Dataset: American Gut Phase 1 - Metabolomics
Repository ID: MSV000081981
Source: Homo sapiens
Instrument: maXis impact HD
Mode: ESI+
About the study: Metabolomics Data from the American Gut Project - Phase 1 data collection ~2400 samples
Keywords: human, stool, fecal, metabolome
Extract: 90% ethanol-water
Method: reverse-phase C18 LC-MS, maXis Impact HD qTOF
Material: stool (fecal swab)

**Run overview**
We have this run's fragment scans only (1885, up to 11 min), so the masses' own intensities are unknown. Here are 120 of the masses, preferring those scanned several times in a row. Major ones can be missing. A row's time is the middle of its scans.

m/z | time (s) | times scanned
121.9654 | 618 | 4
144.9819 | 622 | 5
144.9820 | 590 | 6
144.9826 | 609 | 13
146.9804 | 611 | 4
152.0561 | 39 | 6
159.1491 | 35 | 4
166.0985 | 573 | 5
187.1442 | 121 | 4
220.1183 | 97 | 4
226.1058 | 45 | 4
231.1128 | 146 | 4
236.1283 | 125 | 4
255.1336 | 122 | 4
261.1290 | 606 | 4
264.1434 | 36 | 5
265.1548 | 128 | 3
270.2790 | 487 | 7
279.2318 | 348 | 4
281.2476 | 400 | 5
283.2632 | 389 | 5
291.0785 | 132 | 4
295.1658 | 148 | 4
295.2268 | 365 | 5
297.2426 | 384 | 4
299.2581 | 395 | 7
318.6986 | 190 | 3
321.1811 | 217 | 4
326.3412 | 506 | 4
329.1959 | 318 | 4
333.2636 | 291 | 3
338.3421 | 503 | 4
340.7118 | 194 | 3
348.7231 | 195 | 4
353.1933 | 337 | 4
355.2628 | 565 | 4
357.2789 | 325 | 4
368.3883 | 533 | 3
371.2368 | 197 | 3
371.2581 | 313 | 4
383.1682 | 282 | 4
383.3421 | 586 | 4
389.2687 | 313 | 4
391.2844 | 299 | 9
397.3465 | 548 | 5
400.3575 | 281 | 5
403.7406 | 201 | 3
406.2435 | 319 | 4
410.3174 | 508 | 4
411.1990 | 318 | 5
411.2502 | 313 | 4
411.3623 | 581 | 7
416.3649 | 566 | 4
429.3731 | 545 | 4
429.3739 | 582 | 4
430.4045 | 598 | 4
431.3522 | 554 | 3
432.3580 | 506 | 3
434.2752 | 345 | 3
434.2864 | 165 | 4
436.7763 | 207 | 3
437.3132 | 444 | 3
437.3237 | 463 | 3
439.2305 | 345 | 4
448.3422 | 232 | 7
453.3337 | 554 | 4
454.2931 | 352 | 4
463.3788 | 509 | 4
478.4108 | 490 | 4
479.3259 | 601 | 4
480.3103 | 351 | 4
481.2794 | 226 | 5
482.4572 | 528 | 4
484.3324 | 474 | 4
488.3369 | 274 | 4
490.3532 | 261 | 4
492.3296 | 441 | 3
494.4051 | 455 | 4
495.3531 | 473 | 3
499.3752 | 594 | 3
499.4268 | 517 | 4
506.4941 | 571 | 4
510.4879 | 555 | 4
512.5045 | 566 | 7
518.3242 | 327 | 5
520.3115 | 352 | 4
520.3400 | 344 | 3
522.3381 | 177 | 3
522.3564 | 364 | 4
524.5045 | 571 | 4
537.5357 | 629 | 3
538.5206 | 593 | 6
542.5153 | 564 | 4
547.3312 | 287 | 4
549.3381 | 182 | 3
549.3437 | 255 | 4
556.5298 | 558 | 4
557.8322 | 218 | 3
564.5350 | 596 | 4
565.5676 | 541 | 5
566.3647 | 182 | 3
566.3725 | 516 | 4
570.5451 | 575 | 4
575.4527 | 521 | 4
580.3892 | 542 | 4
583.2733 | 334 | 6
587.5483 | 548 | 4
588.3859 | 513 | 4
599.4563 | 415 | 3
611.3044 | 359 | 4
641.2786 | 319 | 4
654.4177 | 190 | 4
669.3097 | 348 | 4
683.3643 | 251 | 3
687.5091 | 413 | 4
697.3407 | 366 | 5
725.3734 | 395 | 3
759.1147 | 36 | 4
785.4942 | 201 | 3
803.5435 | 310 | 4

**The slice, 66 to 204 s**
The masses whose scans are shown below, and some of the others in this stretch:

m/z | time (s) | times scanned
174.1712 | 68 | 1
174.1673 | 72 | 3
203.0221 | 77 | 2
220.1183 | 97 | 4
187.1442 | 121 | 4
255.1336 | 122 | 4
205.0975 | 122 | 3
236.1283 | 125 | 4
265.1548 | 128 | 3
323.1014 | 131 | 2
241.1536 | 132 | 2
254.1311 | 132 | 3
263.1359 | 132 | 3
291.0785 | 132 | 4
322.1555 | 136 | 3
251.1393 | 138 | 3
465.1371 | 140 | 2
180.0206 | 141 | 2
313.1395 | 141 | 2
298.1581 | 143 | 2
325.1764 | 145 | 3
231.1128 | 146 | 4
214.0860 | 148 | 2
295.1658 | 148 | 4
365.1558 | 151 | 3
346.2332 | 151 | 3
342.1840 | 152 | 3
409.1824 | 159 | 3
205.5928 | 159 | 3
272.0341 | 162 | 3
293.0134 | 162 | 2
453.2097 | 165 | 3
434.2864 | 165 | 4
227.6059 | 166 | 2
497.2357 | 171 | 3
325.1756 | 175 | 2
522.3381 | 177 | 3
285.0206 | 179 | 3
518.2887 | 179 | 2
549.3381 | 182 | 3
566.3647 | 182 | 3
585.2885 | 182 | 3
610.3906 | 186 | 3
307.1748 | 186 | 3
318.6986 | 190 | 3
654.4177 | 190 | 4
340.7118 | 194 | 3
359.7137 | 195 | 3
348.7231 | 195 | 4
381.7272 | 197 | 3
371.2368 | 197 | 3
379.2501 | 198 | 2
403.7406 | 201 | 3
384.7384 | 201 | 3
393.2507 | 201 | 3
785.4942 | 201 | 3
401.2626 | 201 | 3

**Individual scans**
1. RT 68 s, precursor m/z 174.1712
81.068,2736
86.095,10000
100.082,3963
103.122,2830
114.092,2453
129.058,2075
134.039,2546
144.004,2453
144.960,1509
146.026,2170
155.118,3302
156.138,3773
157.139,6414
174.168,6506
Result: Small ions: 103.122 C5H15N2+.

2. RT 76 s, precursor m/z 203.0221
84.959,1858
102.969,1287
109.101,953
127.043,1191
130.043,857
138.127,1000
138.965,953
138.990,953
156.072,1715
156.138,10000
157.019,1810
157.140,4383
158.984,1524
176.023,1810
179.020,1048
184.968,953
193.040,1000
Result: Unknown.

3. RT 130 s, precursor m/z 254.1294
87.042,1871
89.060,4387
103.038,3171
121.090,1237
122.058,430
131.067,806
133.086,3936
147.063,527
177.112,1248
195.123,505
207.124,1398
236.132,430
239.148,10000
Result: Unknown.

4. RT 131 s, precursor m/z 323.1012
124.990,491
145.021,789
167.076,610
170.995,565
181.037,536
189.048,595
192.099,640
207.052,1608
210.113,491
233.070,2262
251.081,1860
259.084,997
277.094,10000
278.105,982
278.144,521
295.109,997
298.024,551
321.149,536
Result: Ion formula probably C18H15N2O4+. A better scan would help confirm this.

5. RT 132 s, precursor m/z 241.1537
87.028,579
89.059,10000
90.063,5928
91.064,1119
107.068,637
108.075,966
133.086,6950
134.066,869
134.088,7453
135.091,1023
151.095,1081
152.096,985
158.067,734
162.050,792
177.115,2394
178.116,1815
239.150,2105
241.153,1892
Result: Ion formula probably C12H21N2O3+. A better scan would help confirm this.

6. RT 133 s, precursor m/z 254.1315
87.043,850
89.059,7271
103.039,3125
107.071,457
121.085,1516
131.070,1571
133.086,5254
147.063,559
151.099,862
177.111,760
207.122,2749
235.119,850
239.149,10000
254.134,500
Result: Unassigned.

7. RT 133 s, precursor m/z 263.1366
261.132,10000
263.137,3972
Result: Ion formula probably C12H20N2NaO3+. This ion alone may not settle the call.

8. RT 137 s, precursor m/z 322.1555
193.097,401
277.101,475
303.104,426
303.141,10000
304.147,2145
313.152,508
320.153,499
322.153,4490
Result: Ion formula probably C19H20N3O2+.

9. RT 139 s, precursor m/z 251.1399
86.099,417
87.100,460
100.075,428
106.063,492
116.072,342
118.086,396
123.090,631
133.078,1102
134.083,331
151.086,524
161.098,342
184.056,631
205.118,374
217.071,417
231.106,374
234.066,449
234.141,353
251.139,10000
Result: Ion formula probably C13H19N2O3+. A better scan would help confirm this.

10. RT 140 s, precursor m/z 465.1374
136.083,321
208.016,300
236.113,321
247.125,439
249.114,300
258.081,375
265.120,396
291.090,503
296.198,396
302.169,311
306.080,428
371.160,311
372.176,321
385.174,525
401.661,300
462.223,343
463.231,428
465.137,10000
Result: Ion formula probably C20H26NaO11+. A better scan would help confirm this.

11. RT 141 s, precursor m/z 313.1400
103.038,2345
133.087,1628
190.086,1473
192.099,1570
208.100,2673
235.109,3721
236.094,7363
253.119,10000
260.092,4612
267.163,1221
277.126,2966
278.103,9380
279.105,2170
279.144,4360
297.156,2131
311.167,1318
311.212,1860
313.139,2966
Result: Ion formula probably C14H21N2O6+. A better scan would help confirm this.
Fragment ions: 313.139: C14H21N2O6+ (precursor); 278.103: C14H16NO5+ loss of H2O + NH3; 260.092: C14H14NO4+ loss of 2 H2O + NH3; 253.119: C12H17N2O4+ loss of C2H4O2; 190.086: C11H12NO2+ loss of C3H9NO4; 133.087: C6H13O3+ loss of C8H8N2O3; 103.038: C4H7O3+

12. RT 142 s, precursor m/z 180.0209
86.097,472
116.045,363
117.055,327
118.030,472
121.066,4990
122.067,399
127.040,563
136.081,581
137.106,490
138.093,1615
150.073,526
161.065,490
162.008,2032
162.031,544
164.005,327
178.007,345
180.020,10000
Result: Ion formula probably C9H7ClNO+.

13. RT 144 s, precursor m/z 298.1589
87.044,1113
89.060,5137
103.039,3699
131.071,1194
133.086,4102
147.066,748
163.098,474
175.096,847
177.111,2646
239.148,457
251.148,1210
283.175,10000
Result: Small ions: 133.086 C6H13O3+, 103.039 C4H7O3+, 89.060 C4H9O2+, 87.044 C4H7O2+. Possible markers: 133.086 (polyethylene glycol unit), 89.060 (polyethylene glycol unit).

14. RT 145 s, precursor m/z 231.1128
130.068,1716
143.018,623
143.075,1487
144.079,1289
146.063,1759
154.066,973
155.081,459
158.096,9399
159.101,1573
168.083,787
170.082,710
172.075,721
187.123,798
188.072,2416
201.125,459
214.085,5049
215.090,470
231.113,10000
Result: Likely Tetrahydroharman-3-carboxylic acid, CC1NC(C(=O)O)Cc2c1[nH]c1ccccc21 (C13H14N2O2, [M+H]+). A better scan would help confirm this.
Ranked candidates for C13H14N2O2 [M+H]+: Tetrahydroharman-3-carboxylic acid, CC1NC(C(=O)O)Cc2c1[nH]c1ccccc21, p=0.80; something else, p=0.20
Fragment ions: 231.113: C13H15N2O2+ (precursor); 214.085: C13H12NO2+ loss of NH3; 187.123: C12H15N2+ loss of CO2; 172.075: C11H10NO+ loss of C2H5NO; 158.096: C11H12N+ loss of C2H3NO2; 155.081: C7H11N2O2+ loss of C6H4

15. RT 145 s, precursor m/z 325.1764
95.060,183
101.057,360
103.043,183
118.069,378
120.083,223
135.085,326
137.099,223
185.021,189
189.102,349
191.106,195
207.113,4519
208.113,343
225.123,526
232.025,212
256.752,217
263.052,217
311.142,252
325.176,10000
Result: Likely formula C16H24N2O5 ([M+H]+, ion C16H25N2O5+).
Fragment ions: 325.176: C16H25N2O5+ (precursor); 225.123: C11H17N2O3+ loss of C5H8O2; 208.113: C15H14N+; 207.113: C11H15N2O2+ loss of C5H10O3; 191.106: C12H15O2+ loss of C4H10N2O3; 189.102: C11H13N2O+ loss of C5H12O4; 95.060: C5H7N2+

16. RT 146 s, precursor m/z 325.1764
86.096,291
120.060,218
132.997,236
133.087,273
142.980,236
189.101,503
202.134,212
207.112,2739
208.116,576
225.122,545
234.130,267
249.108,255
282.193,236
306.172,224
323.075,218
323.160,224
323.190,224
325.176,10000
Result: Likely formula C16H24N2O5 ([M+H]+, ion C16H25N2O5+). A better scan would help confirm this.
Fragment ions: 325.176: C16H25N2O5+ (precursor); 207.112: C11H15N2O2+ loss of C5H10O3; 189.101: C11H13N2O+ loss of C5H12O4; 86.096: C5H12N+

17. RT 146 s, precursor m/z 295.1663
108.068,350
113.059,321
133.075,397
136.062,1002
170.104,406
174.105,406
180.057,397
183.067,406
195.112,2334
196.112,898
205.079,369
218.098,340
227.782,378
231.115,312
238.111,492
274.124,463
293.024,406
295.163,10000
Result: Small ions: 136.062 C5H6N5+, 113.059 C6H9O2+. Possible markers: 136.062 (protonated adenine).

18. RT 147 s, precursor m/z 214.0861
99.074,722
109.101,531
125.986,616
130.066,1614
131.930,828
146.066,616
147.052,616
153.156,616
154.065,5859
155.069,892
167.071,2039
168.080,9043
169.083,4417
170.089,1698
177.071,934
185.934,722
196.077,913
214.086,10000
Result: Comes out with scan 14, and together they fit one molecule, C13H14N2O2, as [M+H]+ there and [M+H-NH3]+ here. So this ion is probably C13H12NO2+.
Ranked candidates for C13H11NO2 [M+H]+: 2,3-dihydro-1H-cyclopenta[b]quinoline-9-carboxylic acid, O=C(O)c1c2c(nc3ccccc13)CCC2, p=0.11; something else, p=0.89
Fragment ions: 214.086: C13H12NO2+ (precursor); 168.080: C12H10N+ loss of CH2O2; 154.065: C11H8N+ loss of C2H4O2

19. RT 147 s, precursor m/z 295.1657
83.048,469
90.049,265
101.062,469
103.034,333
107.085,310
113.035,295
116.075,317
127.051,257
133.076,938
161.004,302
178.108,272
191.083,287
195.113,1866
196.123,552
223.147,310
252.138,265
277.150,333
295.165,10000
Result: Ion formula C15H23N2O4+; adduct and structure open. A better scan would help confirm this.

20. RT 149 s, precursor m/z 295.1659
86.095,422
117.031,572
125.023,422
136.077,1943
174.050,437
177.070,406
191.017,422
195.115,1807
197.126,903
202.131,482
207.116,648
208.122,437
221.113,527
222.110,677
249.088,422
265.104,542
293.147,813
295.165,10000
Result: Ion formula C15H23N2O4+; adduct and structure open. A better scan would help confirm this.

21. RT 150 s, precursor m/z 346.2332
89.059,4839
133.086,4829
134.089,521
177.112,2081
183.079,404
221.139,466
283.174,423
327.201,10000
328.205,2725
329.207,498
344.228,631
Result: Small ions: 133.086 C6H13O3+, 89.059 C4H9O2+. Possible markers: 133.086 (polyethylene glycol unit), 89.059 (polyethylene glycol unit).

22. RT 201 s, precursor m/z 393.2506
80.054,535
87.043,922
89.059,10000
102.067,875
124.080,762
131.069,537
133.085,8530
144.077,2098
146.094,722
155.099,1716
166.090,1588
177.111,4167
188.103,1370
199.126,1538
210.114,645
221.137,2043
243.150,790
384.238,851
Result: Small ions: 133.085 C6H13O3+, 89.059 C4H9O2+. Possible markers: 133.085 (polyethylene glycol unit), 89.059 (polyethylene glycol unit).

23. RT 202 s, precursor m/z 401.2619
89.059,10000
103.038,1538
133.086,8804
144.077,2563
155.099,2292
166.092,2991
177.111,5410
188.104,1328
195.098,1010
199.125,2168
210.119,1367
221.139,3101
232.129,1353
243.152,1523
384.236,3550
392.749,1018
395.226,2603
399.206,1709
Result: Precursor loses NH3 to 384.236. Small ions: 133.086 C6H13O3+, 103.038 C4H7O3+. Possible markers: 133.086 (polyethylene glycol unit).

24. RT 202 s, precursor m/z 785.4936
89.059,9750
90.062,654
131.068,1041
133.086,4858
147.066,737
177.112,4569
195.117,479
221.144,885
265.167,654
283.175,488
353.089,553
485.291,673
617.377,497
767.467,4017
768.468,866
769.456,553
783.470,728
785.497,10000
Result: Likely HO-PEG17-OH, OCCOCCOCCOCCOCCOCCOCCOCCOCCOCCOCCOCCOCCOCCOCCOCCOCCO (C34H70O18, [M+NH4]+). What was isolated is the M+1 isotope of that ion.

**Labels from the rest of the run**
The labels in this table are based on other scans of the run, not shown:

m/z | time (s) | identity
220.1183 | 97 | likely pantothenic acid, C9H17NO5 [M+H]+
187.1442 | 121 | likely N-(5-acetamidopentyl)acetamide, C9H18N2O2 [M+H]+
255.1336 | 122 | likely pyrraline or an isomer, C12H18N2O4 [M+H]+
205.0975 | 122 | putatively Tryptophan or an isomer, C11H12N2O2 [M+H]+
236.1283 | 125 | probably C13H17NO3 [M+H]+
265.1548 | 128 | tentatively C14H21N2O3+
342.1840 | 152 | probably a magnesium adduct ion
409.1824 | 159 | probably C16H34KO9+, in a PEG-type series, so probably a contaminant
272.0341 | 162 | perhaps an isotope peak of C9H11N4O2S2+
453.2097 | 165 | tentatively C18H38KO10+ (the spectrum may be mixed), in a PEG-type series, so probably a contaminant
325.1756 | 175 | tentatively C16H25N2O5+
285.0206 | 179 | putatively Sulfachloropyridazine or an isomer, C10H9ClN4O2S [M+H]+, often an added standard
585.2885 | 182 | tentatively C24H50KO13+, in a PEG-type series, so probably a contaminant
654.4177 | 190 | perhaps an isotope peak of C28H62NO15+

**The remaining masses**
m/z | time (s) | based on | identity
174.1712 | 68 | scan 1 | unknown
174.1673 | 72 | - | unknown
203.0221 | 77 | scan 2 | unknown
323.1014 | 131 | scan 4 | tentatively C18H15N2O4+
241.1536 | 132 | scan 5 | tentatively C12H21N2O3+
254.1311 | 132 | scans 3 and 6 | unknown
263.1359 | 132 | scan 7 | tentatively C12H20N2NaO3+
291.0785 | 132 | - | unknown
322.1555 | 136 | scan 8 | tentatively C19H20N3O2+
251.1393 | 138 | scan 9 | tentatively C13H19N2O3+
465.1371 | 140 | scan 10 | tentatively C20H26NaO11+
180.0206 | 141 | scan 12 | tentatively C9H7ClNO+
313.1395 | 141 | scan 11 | tentatively C14H21N2O6+
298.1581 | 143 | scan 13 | unknown
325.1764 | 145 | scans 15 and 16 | probably C16H24N2O5 [M+H]+
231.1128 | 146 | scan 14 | likely Tetrahydroharman-3-carboxylic acid, C13H14N2O2 [M+H]+
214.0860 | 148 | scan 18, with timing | probably [M+H-NH3]+ of the molecule that gives 231.1128 (likely Tetrahydroharman-3-carboxylic acid)
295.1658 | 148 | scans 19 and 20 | probably C15H23N2O4+
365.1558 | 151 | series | probably a PEG-type polymer or detergent, in a series with steps of C2H4O
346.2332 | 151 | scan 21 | unknown
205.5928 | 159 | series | probably a PEG-type polymer or detergent, in a series with steps of C2H4O
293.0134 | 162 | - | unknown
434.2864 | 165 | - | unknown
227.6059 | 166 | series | probably a PEG-type polymer or detergent, in a series with steps of C2H4O
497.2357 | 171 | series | probably a PEG-type polymer or detergent, in a series with steps of C2H4O
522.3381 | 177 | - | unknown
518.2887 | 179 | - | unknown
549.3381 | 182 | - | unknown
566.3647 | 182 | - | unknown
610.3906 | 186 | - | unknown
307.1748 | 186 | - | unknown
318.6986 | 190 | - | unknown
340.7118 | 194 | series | probably a PEG-type polymer or detergent, in a series with steps of C2H4O
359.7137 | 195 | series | probably a PEG-type polymer or detergent, in a series with steps of C2H4O
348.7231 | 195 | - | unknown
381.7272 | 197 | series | probably a PEG-type polymer or detergent, in a series with steps of C2H4O
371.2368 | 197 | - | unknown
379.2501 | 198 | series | probably a PEG-type polymer or detergent, in a series with steps of C2H4O
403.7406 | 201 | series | probably a PEG-type polymer or detergent, in a series with steps of C2H4O
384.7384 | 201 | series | probably a PEG-type polymer or detergent, in a series with steps of C2H4O
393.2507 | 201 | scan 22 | unknown
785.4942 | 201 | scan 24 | perhaps an isotope peak of C34H74NO18+
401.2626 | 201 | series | probably a PEG-type polymer or detergent, in a series with steps of C2H4O

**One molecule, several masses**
- At 146 s, 2 masses probably come from one molecule, likely Tetrahydroharman-3-carboxylic acid (C13H14N2O2): 231.1128 [M+H]+ and 214.0860 [M+H-NH3]+.